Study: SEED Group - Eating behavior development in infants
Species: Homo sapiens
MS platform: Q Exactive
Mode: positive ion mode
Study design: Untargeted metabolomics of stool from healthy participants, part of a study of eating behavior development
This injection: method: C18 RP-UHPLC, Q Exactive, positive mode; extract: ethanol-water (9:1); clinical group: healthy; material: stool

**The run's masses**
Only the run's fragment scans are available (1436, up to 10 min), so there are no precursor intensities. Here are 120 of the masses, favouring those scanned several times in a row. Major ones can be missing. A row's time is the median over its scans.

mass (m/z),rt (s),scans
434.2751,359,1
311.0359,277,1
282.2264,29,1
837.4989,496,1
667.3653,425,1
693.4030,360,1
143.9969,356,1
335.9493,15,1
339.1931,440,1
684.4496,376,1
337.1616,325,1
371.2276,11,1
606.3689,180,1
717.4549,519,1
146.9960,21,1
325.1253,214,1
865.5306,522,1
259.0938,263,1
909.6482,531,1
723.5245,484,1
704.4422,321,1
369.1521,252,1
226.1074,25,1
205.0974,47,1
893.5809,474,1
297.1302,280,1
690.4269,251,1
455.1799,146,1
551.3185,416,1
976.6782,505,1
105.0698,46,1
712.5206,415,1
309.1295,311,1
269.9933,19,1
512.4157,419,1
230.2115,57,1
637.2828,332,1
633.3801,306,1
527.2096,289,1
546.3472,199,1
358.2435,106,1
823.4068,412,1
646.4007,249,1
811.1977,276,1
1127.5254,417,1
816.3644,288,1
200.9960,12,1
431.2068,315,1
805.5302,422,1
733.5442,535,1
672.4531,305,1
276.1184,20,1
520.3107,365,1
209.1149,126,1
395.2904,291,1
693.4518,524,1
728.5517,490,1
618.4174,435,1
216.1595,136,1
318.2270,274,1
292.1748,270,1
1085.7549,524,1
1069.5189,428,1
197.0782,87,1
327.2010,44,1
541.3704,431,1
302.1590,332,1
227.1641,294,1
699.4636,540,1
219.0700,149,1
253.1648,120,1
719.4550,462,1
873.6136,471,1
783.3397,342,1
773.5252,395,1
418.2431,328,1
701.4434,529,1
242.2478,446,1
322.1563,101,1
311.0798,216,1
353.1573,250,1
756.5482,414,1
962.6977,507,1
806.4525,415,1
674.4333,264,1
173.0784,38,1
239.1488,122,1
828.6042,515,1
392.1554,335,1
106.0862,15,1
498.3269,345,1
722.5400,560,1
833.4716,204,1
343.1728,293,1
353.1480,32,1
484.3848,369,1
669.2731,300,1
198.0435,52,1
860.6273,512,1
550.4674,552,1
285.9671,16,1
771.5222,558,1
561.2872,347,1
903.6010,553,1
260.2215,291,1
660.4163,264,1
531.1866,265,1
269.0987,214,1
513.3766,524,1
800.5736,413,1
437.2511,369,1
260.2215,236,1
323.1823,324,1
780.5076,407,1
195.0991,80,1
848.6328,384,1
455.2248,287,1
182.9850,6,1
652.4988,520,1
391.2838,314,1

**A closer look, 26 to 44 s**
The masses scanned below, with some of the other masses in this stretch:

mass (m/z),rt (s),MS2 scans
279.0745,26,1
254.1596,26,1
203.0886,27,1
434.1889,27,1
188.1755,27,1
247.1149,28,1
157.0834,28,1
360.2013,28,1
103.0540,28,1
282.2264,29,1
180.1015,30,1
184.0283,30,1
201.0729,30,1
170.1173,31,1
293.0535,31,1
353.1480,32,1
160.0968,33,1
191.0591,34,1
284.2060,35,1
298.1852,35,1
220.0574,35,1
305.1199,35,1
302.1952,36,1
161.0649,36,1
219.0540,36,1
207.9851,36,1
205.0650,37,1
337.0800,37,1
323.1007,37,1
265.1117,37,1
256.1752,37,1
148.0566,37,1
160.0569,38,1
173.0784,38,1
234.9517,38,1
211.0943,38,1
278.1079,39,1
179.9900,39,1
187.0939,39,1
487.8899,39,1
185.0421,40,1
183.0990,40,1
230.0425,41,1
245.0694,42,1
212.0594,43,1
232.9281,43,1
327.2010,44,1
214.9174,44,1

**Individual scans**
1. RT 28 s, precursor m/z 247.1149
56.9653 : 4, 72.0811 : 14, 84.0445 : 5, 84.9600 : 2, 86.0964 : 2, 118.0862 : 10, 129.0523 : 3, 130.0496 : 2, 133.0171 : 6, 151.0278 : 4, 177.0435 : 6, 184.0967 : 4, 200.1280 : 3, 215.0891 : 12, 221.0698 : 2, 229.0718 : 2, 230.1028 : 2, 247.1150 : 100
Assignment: Neutral losses: CH4O to 215.0891. Small ions: 118.0862 C5H12NO2+, 86.0964 C5H12N+, 84.0445 C4H6NO+, 72.0811 C4H10N+. Commonly read as 86.0964 (leucine or isoleucine immonium), 84.0445 (glutamate or glutamine fragment), though other structures fit. Formula: undetermined. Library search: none.

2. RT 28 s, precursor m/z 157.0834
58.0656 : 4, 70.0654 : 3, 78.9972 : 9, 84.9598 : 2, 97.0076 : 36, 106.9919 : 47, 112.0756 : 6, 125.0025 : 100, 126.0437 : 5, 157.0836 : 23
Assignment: Best ion formula, uncertain: C6H14NaO3+. A better scan would help confirm this. Some main peaks are unassigned, so the spectrum may be mixed.

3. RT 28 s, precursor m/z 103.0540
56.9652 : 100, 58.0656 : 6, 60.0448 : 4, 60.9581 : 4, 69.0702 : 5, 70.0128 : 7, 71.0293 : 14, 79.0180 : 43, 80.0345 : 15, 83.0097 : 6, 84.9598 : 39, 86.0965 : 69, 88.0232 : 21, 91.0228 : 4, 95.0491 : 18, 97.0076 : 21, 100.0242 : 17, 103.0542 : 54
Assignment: Formula: undetermined. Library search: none.

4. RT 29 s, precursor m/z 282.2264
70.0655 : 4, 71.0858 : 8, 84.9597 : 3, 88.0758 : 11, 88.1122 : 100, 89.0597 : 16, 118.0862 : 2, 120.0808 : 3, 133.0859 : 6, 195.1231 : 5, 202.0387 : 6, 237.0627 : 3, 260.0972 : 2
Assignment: Small ions: 88.1122 C5H14N+, 71.0858 C5H11+. Formula: undetermined. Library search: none.

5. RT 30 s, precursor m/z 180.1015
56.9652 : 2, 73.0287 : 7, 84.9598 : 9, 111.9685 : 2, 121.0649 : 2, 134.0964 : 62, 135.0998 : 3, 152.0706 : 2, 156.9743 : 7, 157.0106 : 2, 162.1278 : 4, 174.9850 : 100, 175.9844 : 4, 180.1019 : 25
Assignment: Neutral losses: CH2O2 to 134.0964. The ion is C10H14NO2+. A better scan would help confirm this. Some main peaks are unassigned, so the spectrum may be mixed.

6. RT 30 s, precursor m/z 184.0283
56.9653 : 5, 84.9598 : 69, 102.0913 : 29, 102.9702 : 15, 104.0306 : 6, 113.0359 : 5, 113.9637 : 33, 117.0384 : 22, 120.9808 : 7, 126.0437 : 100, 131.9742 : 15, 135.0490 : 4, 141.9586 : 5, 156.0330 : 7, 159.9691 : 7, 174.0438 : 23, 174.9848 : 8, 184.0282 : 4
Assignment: Reads as inorganic or metal-containing ion. A better scan would help confirm this.

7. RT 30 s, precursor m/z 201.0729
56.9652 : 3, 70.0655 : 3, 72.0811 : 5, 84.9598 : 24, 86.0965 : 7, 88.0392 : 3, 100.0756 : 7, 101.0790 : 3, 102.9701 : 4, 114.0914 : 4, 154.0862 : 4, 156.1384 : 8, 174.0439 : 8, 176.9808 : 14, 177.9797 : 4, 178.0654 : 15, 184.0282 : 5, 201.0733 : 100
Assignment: Formula: undetermined. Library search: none.

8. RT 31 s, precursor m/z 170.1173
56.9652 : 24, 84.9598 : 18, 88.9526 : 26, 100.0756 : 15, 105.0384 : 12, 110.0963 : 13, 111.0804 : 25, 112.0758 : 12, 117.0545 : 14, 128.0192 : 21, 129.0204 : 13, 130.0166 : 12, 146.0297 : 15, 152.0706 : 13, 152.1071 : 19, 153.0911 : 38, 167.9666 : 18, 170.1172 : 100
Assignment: Neutral losses: NH3 to 153.0911, H2O to 152.1071, C2H4O2 to 110.0963. C9H16NO2+; most likely C9H15NO2 as [M+H]+. No structure assigned.

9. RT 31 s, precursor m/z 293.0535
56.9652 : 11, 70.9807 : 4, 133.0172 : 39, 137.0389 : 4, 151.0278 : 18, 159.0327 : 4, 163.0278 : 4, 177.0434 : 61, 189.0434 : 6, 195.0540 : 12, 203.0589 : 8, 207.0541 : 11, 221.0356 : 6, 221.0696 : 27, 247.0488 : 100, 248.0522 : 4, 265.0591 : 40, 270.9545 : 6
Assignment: Likely calcium adduct ion: CaC9H17O8+.

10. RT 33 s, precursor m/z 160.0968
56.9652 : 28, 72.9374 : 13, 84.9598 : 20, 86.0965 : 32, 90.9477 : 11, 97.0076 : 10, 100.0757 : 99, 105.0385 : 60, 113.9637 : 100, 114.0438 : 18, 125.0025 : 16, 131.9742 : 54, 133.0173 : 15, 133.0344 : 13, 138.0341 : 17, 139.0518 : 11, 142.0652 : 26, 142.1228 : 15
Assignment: Neutral losses: C2H4O2 to 100.0757, C2H2O3 to 86.0965. Best ion formula, uncertain: C7H14NO3+. Some main peaks are unassigned, so the spectrum may be mixed.

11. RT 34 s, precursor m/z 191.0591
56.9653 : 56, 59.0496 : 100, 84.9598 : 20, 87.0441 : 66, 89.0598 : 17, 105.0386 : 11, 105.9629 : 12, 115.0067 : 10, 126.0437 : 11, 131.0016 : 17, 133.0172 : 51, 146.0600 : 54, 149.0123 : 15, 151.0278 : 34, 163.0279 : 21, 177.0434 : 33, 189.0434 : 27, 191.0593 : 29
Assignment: Neutral losses: C2H4 to 163.0279, C3H6 to 149.0123. Small ions: 89.0598 C4H9O2+, 87.0441 C4H7O2+, 59.0496 C3H7O+. Commonly read as 89.0598 (polyethylene glycol unit), though other structures fit. Formula: undetermined. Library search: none.

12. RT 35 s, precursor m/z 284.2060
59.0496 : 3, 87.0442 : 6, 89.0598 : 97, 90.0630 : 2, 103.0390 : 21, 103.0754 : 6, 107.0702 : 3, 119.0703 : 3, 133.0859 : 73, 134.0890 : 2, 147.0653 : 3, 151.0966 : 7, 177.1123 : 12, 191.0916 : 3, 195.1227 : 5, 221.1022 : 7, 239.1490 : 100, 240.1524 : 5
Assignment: Neutral losses: C2H7N to 239.1490. [M+NH4]+ of C12H26O6; best candidate, uncertain: 3,6,9,12,15-Pentaoxaheptadecan-1-ol, CCOCCOCCOCCOCCOCCO. Likely class: Organooxygen compounds.
Candidates for C12H26O6 [M+NH4]+, with the chance of each:
  3,6,9,12,15-Pentaoxaheptadecan-1-ol, CCOCCOCCOCCOCCOCCO (0.54)
  none of these (0.46)

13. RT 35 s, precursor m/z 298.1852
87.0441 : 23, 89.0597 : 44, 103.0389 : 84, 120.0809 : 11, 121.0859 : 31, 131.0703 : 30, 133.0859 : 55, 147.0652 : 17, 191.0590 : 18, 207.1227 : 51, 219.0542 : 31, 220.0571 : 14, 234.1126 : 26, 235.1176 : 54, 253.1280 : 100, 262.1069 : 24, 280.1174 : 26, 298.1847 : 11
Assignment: Neutral losses: C2H7N to 253.1280, C3H9NO2 to 207.1227. C12H28NO7+; most likely C12H24O7 as [M+NH4]+. No structure assigned. A better scan would help confirm this.
Candidates for C12H24O7 [M+NH4]+, with the chance of each:
  CCOC(=O)COCCOCCOCCOCCO (0.21)
  none of these (0.79)

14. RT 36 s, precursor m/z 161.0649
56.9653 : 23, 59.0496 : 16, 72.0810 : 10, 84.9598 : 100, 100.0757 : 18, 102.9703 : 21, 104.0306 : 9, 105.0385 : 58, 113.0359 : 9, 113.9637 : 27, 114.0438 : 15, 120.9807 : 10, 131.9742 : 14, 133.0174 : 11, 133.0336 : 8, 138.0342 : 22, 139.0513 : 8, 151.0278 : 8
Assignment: Small ions: 59.0496 C3H7O+. Formula: undetermined. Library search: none.

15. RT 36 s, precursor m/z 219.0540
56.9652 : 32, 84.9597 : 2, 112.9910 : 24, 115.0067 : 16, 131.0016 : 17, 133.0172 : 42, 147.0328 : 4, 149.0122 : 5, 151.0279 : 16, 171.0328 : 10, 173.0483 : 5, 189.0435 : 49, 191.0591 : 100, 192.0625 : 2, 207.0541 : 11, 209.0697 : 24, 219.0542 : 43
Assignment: Likely calcium adduct ion: CaC7H15O5+.

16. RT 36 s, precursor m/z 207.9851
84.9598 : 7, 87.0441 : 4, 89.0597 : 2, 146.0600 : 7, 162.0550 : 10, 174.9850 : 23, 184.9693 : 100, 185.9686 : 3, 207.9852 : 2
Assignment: Reads as inorganic or metal-containing ion.

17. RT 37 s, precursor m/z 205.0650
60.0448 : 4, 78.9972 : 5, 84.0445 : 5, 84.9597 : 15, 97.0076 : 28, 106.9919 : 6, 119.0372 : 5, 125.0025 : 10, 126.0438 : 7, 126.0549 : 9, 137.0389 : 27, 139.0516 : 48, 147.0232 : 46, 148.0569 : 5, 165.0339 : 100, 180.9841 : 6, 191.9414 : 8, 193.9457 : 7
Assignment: Small ions: 126.0549 C6H8NO2+, 84.0445 C4H6NO+. Formula: undetermined. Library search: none.

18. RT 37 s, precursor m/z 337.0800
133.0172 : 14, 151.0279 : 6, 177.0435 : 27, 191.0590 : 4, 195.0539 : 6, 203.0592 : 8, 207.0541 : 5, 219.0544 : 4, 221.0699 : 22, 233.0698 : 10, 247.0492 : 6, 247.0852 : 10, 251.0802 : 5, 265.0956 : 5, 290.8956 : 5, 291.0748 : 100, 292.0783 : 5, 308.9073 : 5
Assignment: Reads as metal adduct ion.

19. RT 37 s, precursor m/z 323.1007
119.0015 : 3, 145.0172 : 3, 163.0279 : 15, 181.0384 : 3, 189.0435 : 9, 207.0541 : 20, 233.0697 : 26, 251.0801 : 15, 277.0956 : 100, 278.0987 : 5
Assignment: Reads as metal adduct ion.

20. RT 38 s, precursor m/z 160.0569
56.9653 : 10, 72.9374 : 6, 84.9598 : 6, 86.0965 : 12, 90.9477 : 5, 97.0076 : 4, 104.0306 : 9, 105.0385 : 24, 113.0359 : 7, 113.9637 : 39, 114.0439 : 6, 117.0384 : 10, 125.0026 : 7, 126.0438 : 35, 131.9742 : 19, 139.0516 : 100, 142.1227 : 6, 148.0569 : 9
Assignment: Formula: undetermined. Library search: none.

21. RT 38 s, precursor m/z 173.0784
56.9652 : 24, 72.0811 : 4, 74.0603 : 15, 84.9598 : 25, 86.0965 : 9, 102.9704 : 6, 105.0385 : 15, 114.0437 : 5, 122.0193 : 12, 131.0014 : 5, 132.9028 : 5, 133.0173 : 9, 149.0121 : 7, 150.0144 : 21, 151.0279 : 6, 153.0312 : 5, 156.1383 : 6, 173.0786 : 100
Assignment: Formula: undetermined. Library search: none.

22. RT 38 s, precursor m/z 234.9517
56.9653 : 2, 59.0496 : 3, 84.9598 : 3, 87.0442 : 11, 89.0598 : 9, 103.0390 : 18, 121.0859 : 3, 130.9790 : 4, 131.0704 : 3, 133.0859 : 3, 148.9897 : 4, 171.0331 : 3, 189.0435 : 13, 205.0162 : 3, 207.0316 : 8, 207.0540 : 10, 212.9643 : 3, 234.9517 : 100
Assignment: Formula: undetermined. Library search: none.

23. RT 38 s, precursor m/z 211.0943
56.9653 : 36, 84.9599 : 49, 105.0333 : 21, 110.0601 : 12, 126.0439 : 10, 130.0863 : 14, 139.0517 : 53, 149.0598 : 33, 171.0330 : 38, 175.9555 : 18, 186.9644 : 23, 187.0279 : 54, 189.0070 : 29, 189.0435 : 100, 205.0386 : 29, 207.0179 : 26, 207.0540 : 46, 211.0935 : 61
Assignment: Small ions: 130.0863 C6H12NO2+. Formula: undetermined. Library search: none.

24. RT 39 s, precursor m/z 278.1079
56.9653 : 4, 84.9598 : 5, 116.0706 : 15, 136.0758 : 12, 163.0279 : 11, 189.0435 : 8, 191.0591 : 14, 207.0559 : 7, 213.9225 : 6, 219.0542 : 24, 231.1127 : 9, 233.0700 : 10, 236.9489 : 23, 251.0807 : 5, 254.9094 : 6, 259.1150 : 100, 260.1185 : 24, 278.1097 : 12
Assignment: Formula: undetermined. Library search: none.

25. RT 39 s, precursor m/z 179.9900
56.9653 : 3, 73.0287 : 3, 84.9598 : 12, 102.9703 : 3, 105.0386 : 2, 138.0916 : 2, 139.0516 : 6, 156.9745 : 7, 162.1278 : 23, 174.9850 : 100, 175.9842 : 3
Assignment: Reads as inorganic or metal-containing ion. A better scan would help confirm this.

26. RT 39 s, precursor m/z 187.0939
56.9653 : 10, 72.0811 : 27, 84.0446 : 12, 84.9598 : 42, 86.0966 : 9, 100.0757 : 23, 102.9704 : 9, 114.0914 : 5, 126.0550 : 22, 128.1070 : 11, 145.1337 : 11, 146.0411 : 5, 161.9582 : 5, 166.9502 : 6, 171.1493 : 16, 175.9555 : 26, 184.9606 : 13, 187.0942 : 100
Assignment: Small ions: 126.0550 C6H8NO2+, 114.0914 C6H12NO+. Formula: undetermined. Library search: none.

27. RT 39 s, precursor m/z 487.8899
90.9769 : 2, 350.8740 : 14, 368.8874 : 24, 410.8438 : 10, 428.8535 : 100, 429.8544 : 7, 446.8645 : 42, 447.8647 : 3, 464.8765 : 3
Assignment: Reads as inorganic or metal-containing ion.

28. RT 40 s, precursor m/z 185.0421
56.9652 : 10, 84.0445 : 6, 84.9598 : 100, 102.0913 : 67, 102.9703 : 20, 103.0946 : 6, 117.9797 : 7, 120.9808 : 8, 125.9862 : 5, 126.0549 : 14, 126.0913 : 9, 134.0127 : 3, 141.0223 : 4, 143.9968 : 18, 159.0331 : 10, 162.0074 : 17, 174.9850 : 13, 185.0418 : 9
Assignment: The ion is C6H10NaO5+. Another ion of the same compound would help confirm this. Some main peaks are unassigned, so the spectrum may be mixed.

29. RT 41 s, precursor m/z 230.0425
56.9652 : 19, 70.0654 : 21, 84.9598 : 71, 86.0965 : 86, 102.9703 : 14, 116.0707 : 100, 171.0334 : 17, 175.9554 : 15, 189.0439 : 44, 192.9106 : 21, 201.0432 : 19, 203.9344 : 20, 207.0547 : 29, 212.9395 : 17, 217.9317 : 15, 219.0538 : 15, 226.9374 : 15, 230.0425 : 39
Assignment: The ion is C10H9NNaO4+. Another ion of the same compound would help confirm this. Some main peaks are unassigned, so the spectrum may be mixed.

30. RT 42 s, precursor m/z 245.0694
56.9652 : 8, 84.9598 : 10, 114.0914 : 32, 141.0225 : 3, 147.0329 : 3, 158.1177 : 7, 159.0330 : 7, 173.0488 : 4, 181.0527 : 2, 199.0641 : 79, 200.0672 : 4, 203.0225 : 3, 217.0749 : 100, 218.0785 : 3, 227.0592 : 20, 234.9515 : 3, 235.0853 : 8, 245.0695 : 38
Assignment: Reads as metal adduct ion.

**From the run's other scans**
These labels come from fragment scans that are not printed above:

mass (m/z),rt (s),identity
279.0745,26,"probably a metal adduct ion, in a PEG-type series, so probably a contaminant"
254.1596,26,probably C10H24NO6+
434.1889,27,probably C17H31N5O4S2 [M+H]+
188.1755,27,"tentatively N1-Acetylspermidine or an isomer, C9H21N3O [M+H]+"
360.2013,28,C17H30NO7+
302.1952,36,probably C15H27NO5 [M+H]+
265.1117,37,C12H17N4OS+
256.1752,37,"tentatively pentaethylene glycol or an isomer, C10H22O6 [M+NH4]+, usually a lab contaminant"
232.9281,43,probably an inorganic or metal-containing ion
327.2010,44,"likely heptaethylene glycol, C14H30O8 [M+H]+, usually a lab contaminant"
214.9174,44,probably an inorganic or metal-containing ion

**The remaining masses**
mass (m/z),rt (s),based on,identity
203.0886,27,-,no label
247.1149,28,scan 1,no label
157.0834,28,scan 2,tentatively C6H14NaO3+ (the spectrum may be mixed)
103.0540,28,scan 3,no label
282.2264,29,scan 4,no label
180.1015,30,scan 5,probably C10H14NO2+ (the spectrum may be mixed)
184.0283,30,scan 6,probably an inorganic or metal-containing ion
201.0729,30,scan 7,no label
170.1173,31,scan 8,probably C9H15NO2 [M+H]+
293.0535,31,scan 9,probably a calcium adduct ion
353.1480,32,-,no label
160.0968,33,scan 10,tentatively C7H14NO3+ (the spectrum may be mixed)
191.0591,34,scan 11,no label
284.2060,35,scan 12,"tentatively 3,6,9,12,15-Pentaoxaheptadecan-1-ol, C12H26O6 [M+NH4]+, usually a lab contaminant"
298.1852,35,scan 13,probably C12H24O7 [M+NH4]+
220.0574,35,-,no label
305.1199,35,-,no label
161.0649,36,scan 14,no label
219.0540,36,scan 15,probably a calcium adduct ion
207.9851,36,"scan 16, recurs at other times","probably an inorganic or metal-containing ion (perhaps background, or a peak's tail)"
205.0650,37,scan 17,no label
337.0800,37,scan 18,probably a metal adduct ion
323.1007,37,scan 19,"probably a metal adduct ion, in a PEG-type series, so probably a contaminant"
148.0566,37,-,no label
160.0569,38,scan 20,no label
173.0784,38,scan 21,no label
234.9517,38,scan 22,no label
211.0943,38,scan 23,no label
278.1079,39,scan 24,no label
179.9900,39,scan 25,probably an inorganic or metal-containing ion
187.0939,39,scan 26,no label
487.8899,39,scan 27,probably an inorganic or metal-containing ion
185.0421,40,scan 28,probably C6H10NaO5+ (the spectrum may be mixed)
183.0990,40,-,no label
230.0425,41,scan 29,probably C10H9NNaO4+ (the spectrum may be mixed)
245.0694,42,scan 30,probably a metal adduct ion
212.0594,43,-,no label